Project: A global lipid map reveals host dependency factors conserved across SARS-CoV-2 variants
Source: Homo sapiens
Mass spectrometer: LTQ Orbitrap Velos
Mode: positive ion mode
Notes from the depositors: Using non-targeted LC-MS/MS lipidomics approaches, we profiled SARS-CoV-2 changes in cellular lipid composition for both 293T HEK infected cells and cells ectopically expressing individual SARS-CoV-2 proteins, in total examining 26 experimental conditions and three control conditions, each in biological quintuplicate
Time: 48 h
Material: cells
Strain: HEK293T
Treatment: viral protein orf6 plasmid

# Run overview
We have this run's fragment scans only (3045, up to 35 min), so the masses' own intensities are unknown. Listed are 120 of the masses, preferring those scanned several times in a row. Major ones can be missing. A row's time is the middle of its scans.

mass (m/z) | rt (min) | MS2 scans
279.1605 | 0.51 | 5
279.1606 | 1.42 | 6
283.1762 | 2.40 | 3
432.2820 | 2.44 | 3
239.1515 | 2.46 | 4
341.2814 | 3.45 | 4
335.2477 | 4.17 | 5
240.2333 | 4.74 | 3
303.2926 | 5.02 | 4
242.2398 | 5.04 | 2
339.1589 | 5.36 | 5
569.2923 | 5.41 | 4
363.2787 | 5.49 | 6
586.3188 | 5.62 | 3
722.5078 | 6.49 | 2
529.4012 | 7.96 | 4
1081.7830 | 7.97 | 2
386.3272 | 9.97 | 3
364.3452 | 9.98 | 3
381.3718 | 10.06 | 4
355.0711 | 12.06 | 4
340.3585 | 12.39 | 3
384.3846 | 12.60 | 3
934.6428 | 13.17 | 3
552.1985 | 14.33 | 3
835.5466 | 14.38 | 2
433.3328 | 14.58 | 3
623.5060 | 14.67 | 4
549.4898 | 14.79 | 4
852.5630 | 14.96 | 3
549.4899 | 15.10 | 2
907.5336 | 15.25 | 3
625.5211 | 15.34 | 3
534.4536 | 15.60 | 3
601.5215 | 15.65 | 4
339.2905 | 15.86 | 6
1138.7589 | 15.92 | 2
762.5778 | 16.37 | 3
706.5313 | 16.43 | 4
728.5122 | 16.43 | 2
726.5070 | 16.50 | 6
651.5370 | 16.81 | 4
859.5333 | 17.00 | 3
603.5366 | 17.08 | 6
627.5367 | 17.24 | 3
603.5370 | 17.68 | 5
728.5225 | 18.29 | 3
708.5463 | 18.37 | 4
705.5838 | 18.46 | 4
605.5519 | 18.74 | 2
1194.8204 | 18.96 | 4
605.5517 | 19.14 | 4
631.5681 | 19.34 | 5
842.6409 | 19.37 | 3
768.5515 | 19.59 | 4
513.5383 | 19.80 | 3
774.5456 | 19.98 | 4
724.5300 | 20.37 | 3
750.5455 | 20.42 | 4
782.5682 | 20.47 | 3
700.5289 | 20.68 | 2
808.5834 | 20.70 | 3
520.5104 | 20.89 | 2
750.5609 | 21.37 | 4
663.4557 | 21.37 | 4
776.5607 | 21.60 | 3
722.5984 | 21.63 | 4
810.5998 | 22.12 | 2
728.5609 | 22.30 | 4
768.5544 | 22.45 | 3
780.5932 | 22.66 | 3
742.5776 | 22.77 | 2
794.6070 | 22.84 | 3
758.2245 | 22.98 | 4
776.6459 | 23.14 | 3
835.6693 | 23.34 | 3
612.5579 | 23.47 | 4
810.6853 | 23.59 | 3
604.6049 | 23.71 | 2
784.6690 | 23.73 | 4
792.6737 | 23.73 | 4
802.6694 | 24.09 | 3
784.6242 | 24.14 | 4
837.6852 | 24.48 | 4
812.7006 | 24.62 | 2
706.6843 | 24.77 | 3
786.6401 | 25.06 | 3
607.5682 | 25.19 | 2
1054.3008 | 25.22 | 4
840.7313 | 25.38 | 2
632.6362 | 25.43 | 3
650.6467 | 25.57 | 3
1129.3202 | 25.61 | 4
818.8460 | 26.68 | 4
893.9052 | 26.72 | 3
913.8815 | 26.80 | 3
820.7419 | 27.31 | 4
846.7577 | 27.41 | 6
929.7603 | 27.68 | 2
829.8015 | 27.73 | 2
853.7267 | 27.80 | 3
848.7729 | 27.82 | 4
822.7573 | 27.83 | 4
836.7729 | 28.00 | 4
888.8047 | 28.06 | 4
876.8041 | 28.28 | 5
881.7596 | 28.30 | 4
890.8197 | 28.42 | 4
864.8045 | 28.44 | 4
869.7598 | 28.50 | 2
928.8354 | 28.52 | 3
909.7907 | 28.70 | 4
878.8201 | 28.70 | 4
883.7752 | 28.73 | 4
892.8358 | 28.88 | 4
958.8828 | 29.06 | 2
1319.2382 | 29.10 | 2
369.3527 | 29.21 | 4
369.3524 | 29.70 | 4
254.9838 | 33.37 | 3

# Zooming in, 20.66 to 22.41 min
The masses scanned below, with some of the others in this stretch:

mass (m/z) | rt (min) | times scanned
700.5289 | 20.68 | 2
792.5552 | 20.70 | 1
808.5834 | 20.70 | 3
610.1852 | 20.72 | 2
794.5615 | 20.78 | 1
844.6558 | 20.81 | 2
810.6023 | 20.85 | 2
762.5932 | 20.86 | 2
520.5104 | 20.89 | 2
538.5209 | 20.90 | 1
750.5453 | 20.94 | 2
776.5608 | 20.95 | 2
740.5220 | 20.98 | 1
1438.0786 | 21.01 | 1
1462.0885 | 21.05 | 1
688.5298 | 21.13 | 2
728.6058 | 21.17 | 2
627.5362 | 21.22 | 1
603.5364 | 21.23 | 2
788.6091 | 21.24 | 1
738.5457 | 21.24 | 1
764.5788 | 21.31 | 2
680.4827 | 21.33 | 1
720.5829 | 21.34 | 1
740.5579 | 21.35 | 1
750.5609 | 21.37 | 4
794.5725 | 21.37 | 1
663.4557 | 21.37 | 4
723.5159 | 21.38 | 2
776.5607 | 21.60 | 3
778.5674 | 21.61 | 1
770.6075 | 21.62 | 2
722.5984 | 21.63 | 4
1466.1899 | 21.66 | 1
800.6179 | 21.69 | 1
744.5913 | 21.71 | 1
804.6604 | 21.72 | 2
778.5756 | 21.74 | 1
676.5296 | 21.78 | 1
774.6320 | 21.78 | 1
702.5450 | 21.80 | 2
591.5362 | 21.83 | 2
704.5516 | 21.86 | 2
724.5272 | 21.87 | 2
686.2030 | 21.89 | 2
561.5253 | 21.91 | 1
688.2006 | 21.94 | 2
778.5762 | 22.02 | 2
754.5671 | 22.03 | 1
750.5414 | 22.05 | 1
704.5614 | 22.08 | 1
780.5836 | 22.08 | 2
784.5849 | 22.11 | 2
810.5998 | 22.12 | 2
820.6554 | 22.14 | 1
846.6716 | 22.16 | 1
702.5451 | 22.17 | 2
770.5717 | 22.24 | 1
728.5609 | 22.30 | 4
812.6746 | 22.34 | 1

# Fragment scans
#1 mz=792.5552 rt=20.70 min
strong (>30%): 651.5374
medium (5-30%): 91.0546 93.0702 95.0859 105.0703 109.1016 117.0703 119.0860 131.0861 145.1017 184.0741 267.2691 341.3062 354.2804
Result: The ion is C45H79NO8P+. Estimated probability 0.98. Likely class: Glycerophospholipids.
Peaks:
- 651.5374 = C43H71O4+ loss of C2H8NO4P
- 354.2804 = C24H36NO+
- 341.3062 = C21H41O3+
- 267.2691 = C18H35O+
- 184.0741 = C5H15NO4P+
- 145.1017 = C11H13+
- 131.0861 = C10H11+
- 119.0860 = C9H11+
- 117.0703 = C9H9+
- 109.1016 = C8H13+
- 105.0703 = C8H9+
- 95.0859 = C7H11+
- 93.0702 = C7H9+
- 91.0546 = C7H7+

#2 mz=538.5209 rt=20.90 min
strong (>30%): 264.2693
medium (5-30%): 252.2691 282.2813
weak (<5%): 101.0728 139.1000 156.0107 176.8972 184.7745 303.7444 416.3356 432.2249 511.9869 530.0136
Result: [M+H]+ of Cer 18:1;O2/16:0, C34H67NO3 (rule-based lipid annotation). Double-bond positions are not determined.
Peaks:
- 264.2693 = C18H34N+
- 252.2691 = C17H34N+

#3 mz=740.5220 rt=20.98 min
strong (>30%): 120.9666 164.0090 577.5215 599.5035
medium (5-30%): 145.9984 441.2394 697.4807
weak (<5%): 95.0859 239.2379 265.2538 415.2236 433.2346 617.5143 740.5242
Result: Likely formula C39H76NO8P ([M+Na]+, ion C39H76NNaO8P+). Estimated probability 0.93. Likely class: Glycerophospholipids.
Peaks:
- 740.5242 = precursor
- 697.4807 = C37H71NaO8P+ loss of C2H5N
- 599.5035 = C37H68NaO4+ loss of C2H8NO4P
- 577.5215 = C37H69O4+ loss of C2H7NNaO4P
- 441.2394 = C21H39NaO6P+
- 164.0090 = C2H8NNaO4P+
- 145.9984 = C2H6NNaO3P+

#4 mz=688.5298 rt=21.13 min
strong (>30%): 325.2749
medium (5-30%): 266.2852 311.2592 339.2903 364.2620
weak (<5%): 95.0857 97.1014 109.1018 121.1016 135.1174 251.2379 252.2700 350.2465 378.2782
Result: Likely formula C38H74NO7P ([M+H]+, ion C38H75NO7P+). Estimated probability 1.00. Likely class: Glycerophospholipids.
Peaks:
- 364.2620 = C18H39NO4P+
- 339.2903 = C21H39O3+
- 325.2749 = C20H37O3+
- 311.2592 = C19H35O3+
- 266.2852 = C18H36N+

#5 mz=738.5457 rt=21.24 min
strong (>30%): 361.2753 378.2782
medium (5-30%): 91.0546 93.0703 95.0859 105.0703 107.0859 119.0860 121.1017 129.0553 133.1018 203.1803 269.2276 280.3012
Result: The ion is C42H77NO7P+. Estimated probability 1.00. Likely class: Glycerophospholipids.
Peaks:
- 378.2782 = C19H41NO4P+
- 361.2753 = C23H37O3+
- 280.3012 = C19H38N+
- 269.2276 = C20H29+
- 203.1803 = C15H23+
- 133.1018 = C10H13+
- 129.0553 = C6H9O3+
- 121.1017 = C9H13+
- 119.0860 = C9H11+
- 107.0859 = C8H11+
- 105.0703 = C8H9+
- 95.0859 = C7H11+
- 93.0703 = C7H9+
- 91.0546 = C7H7+

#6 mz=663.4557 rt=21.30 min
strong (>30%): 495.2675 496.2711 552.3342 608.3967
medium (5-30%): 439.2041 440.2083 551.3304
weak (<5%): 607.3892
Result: Likely Tris(2,4-di-tert-butylphenyl)phosphate, CC(C)(C)c1ccc(OP(=O)(Oc2ccc(C(C)(C)C)cc2C(C)(C)C)Oc2ccc(C(C)(C)C)cc2C(C)(C)C)c(C(C)(C)C)c1 (C42H63O4P, [M+H]+).

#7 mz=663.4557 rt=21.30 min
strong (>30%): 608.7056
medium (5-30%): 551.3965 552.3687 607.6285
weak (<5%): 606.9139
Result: The ion is C42H64O4P+. A better scan would help confirm this. Some main peaks are unassigned, so the spectrum may be mixed.

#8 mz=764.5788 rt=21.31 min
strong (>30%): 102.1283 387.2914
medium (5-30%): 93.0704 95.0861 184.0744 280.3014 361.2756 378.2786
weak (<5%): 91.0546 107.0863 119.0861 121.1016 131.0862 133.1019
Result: Low-mass fragments fit 102.1283 C6H16N+, 95.0861 C7H11+, 93.0704 C7H9+.

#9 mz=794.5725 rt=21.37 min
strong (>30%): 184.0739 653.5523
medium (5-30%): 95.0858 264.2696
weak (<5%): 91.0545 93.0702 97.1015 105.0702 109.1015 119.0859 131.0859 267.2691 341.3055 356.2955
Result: The ion is C45H81NO8P+. Estimated probability 1.00. Likely class: Glycerophospholipids.
Peaks:
- 653.5523 = C43H73O4+ loss of C2H8NO4P
- 264.2696 = C18H34N+
- 184.0739 = C5H15NO4P+
- 109.1015 = C8H13+
- 95.0858 = C7H11+

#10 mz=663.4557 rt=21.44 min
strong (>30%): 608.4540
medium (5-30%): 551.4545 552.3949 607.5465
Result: The ion is C42H64O4P+. A better scan would help confirm this. Some main peaks are unassigned, so the spectrum may be mixed.

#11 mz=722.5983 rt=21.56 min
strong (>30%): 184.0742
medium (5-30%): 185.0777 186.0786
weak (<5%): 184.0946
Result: Ranked ion formulas (unconfirmed): C45H82NNaO2P+ 0.24.

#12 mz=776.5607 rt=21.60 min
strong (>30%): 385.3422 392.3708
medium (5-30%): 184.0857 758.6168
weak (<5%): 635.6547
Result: The ion is C45H79NO7P+. A better scan would help confirm this. Some main peaks are unassigned, so the spectrum may be mixed.

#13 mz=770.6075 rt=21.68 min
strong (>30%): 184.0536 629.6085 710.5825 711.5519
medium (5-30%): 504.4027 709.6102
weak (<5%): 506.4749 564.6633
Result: Tentative composition C44H85NO7P+. A better scan would help confirm this.

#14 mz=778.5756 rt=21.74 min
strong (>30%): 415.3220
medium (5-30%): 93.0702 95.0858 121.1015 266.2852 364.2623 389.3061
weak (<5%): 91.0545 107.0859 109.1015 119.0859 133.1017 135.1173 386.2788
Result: The ion is C45H81NO7P+. Estimated probability 0.94. Likely class: Glycerophospholipids.
Peaks:
- 415.3220 = C27H43O3+
- 389.3061 = C25H41O3+
- 364.2623 = C18H39NO4P+
- 266.2852 = C18H36N+
- 133.1017 = C10H13+
- 121.1015 = C9H13+
- 119.0859 = C9H11+
- 109.1015 = C8H13+
- 107.0859 = C8H11+
- 95.0858 = C7H11+
- 93.0702 = C7H9+
- 91.0545 = C7H7+

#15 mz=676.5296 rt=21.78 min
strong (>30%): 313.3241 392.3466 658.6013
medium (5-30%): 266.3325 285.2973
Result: The ion is C37H75NO7P+. A better scan would help confirm this. Some main peaks are unassigned, so the spectrum may be mixed.

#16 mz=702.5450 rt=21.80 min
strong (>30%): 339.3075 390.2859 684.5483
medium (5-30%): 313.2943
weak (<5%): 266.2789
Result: Tentative composition C39H77NO7P+. A better scan would help confirm this.

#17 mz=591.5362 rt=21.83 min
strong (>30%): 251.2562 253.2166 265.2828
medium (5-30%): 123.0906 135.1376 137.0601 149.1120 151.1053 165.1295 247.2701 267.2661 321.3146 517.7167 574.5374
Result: Tentative composition C38H71O4+. Some main peaks are unassigned, so the spectrum may be mixed.

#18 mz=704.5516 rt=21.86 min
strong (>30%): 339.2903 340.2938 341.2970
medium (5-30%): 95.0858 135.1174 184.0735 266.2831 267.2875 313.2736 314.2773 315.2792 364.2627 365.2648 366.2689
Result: Low-mass fragments fit 135.1174 C10H15+, 95.0858 C7H11+.

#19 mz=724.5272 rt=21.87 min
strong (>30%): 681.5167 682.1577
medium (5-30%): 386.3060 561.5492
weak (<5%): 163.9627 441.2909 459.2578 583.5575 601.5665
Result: The ion is C39H76NNaO7P+. A better scan would help confirm this.

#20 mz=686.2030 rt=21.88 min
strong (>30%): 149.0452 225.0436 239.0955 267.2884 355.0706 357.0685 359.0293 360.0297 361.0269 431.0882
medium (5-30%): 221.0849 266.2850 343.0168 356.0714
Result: Likely siloxane background ion. Estimated probability 0.95.

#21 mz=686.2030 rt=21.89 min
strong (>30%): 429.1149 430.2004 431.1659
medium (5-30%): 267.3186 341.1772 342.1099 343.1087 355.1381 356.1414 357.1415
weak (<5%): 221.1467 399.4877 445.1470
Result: Likely siloxane background ion. A better scan would help confirm this. Estimated probability 0.93.

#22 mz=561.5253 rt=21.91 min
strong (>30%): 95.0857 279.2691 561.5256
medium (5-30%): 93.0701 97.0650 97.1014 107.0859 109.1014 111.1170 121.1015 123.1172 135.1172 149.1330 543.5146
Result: Tentative composition C37H69O3+. Estimated probability 0.87.
Peaks:
- 561.5256 = precursor
- 543.5146 = C37H67O2+ loss of H2O
- 279.2691 = C19H35O+
- 149.1330 = C11H17+
- 135.1172 = C10H15+
- 123.1172 = C9H15+
- 121.1015 = C9H13+
- 111.1170 = C8H15+
- 109.1014 = C8H13+
- 107.0859 = C8H11+
- 97.1014 = C7H13+
- 97.0650 = C6H9O+
- 95.0857 = C7H11+
- 93.0701 = C7H9+

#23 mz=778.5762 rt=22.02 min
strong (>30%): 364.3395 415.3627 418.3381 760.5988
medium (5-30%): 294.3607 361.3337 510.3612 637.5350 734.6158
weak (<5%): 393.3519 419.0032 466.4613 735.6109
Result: Tentative composition C45H81NO7P+. Some main peaks are unassigned, so the spectrum may be mixed.

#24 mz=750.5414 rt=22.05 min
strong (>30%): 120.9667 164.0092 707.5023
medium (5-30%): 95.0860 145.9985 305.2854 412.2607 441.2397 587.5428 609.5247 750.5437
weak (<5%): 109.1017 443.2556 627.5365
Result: Tentative composition C41H78NNaO7P+. This ion alone may not settle the call. Estimated probability 0.51.
Peaks:
- 750.5437 = precursor
- 707.5023 = C39H73NaO7P+ loss of C2H5N
- 587.5428 = C39H71O3+ loss of C2H7NNaO4P
- 441.2397 = C21H39NaO6P+
- 412.2607 = C20H40NNaO4P+
- 305.2854 = C21H37O+
- 164.0092 = C2H8NNaO4P+
- 145.9985 = C2H6NNaO3P+
- 109.1017 = C8H13+
- 95.0860 = C7H11+

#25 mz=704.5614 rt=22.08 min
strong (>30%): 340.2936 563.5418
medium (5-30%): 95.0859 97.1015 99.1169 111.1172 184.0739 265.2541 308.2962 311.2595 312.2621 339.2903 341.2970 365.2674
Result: The ion is C39H79NO7P+. Estimated probability 1.00. Likely class: Glycerophospholipids.
Peaks:
- 563.5418 = C37H71O3+ loss of C2H8NO4P
- 339.2903 = C21H39O3+
- 311.2595 = C19H35O3+
- 308.2962 = C20H38NO+
- 265.2541 = C18H33O+
- 184.0739 = C5H15NO4P+
- 111.1172 = C8H15+
- 99.1169 = C7H15+
- 97.1015 = C7H13+
- 95.0859 = C7H11+

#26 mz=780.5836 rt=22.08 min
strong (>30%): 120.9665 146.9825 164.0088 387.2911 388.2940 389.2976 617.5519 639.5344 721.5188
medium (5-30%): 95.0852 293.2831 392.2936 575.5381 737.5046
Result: No confident match or formula.

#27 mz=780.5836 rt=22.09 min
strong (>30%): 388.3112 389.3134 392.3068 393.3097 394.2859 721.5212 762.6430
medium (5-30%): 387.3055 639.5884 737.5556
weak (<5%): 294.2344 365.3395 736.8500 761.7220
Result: Tentative composition C45H81NO7P+. What was isolated is the M+2 isotope of that ion.

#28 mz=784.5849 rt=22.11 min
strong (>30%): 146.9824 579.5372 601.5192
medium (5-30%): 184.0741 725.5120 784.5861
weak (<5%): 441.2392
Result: Tentative composition C42H84NNaO8P+. Estimated probability 0.63. Likely class: Glycerophospholipids.
Peaks:
- 784.5861 = precursor
- 725.5120 = C39H75NaO8P+ loss of C3H9N
- 601.5192 = C37H70NaO4+ loss of C5H14NO4P
- 579.5372 = C37H71O4+
- 441.2392 = C21H39NaO6P+
- 146.9824 = C2H5NaO4P+

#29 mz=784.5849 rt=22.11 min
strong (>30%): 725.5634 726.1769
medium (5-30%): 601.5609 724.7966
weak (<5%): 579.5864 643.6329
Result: Tentative composition C42H84NNaO8P+. A better scan would help confirm this.

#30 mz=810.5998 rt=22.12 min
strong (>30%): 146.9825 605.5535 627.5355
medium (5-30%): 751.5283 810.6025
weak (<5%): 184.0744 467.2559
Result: The ion is C44H86NNaO8P+. A better scan would help confirm this. Estimated probability 0.92.
Peaks:
- 810.6025 = precursor
- 751.5283 = C41H77NaO8P+ loss of C3H9N
- 605.5535 = C39H73O4+
- 146.9825 = C2H5NaO4P+

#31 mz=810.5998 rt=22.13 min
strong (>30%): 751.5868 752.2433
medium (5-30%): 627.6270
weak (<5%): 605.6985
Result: The ion is C44H86NNaO8P+. A better scan would help confirm this. Estimated probability 0.92.

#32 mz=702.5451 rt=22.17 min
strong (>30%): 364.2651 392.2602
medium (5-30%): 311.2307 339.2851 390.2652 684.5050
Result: Tentative composition C39H77NO7P+. A better scan would help confirm this. Some main peaks are unassigned, so the spectrum may be mixed.

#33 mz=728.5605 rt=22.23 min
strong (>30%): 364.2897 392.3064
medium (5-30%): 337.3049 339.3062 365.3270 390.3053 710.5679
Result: Tentative composition C41H79NO7P+. Estimated probability 0.80. Likely class: Glycerophospholipids. A better scan would help confirm this.
Peaks:
- 339.3062 = C25H39+

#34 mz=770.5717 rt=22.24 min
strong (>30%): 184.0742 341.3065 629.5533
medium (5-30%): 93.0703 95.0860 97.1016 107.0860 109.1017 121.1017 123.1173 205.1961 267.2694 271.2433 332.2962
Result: The ion is C43H81NO8P+. Estimated probability 1.00. Likely class: Glycerophospholipids.
Peaks:
- 629.5533 = C41H73O4+ loss of C2H8NO4P
- 341.3065 = C21H41O3+
- 332.2962 = C22H38NO+
- 271.2433 = C20H31+
- 267.2694 = C18H35O+
- 205.1961 = C15H25+
- 184.0742 = C5H15NO4P+
- 123.1173 = C9H15+
- 121.1017 = C9H13+
- 109.1017 = C8H13+
- 107.0860 = C8H11+
- 97.1016 = C7H13+
- 95.0860 = C7H11+
- 93.0703 = C7H9+

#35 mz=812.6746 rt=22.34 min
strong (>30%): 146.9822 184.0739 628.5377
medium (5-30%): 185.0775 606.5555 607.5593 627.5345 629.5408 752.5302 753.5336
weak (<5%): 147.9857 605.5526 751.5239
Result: The ion is C47H92N2O6P+. What was isolated is the M+1 isotope of that ion.

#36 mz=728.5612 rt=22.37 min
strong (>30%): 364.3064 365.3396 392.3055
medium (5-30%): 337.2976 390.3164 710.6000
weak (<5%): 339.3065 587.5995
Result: Tentative composition C41H79NO7P+. A better scan would help confirm this.

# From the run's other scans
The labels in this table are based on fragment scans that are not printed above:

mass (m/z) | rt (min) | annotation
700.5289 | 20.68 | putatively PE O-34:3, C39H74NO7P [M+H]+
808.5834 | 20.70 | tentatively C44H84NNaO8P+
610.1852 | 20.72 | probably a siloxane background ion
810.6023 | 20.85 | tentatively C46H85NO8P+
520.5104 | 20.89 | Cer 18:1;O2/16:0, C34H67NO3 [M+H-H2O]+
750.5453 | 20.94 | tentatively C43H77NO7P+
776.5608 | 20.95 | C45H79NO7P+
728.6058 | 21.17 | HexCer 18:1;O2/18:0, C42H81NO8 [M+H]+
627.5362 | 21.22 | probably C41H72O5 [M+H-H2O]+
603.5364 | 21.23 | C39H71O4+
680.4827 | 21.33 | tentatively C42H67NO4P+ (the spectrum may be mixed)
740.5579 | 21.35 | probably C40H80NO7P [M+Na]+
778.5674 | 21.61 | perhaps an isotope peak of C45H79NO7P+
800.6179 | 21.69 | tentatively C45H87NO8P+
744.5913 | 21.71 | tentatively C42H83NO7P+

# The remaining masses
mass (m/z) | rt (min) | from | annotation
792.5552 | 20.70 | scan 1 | C45H79NO8P+
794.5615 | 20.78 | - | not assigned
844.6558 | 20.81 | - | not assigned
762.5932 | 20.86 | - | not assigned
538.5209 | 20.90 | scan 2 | Cer 18:1;O2/16:0, C34H67NO3 [M+H]+
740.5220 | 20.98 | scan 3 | probably C39H76NO8P [M+Na]+
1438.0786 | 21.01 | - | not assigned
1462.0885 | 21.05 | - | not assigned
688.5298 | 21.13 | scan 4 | probably C38H74NO7P [M+H]+
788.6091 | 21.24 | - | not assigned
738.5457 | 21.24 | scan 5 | C42H77NO7P+
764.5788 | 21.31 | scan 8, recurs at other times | not assigned (perhaps background, or a peak's tail)
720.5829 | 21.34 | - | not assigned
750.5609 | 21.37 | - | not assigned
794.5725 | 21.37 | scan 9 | C45H81NO8P+
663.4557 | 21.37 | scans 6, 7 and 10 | likely Tris(2,4-di-tert-butylphenyl)phosphate, C42H63O4P [M+H]+, usually a lab contaminant
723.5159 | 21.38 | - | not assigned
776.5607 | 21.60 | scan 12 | probably C45H79NO7P+ (the spectrum may be mixed)
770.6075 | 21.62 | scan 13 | tentatively C44H85NO7P+
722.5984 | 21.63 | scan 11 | not assigned
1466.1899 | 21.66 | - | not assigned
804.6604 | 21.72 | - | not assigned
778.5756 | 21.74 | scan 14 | C45H81NO7P+
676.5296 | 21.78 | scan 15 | probably C37H75NO7P+ (the spectrum may be mixed)
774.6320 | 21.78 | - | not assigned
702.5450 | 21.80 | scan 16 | tentatively C39H77NO7P+
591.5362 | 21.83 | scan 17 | tentatively C38H71O4+ (the spectrum may be mixed)
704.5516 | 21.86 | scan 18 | not assigned
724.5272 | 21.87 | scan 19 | probably C39H76NNaO7P+
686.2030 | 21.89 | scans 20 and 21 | probably a siloxane background ion
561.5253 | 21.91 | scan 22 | tentatively C37H69O3+
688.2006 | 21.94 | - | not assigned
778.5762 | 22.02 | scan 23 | tentatively C45H81NO7P+ (the spectrum may be mixed)
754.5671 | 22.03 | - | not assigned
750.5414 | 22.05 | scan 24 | tentatively C41H78NNaO7P+
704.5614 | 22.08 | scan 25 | C39H79NO7P+
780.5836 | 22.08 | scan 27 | perhaps an isotope peak of C45H81NO7P+
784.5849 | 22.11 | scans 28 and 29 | tentatively C42H84NNaO8P+
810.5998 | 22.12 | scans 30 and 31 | probably C44H86NNaO8P+
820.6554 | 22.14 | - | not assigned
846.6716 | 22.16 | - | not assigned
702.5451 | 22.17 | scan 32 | tentatively C39H77NO7P+ (the spectrum may be mixed)
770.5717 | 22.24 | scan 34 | C43H81NO8P+
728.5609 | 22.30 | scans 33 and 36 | tentatively C41H79NO7P+
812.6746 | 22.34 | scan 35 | perhaps an isotope peak of C47H92N2O6P+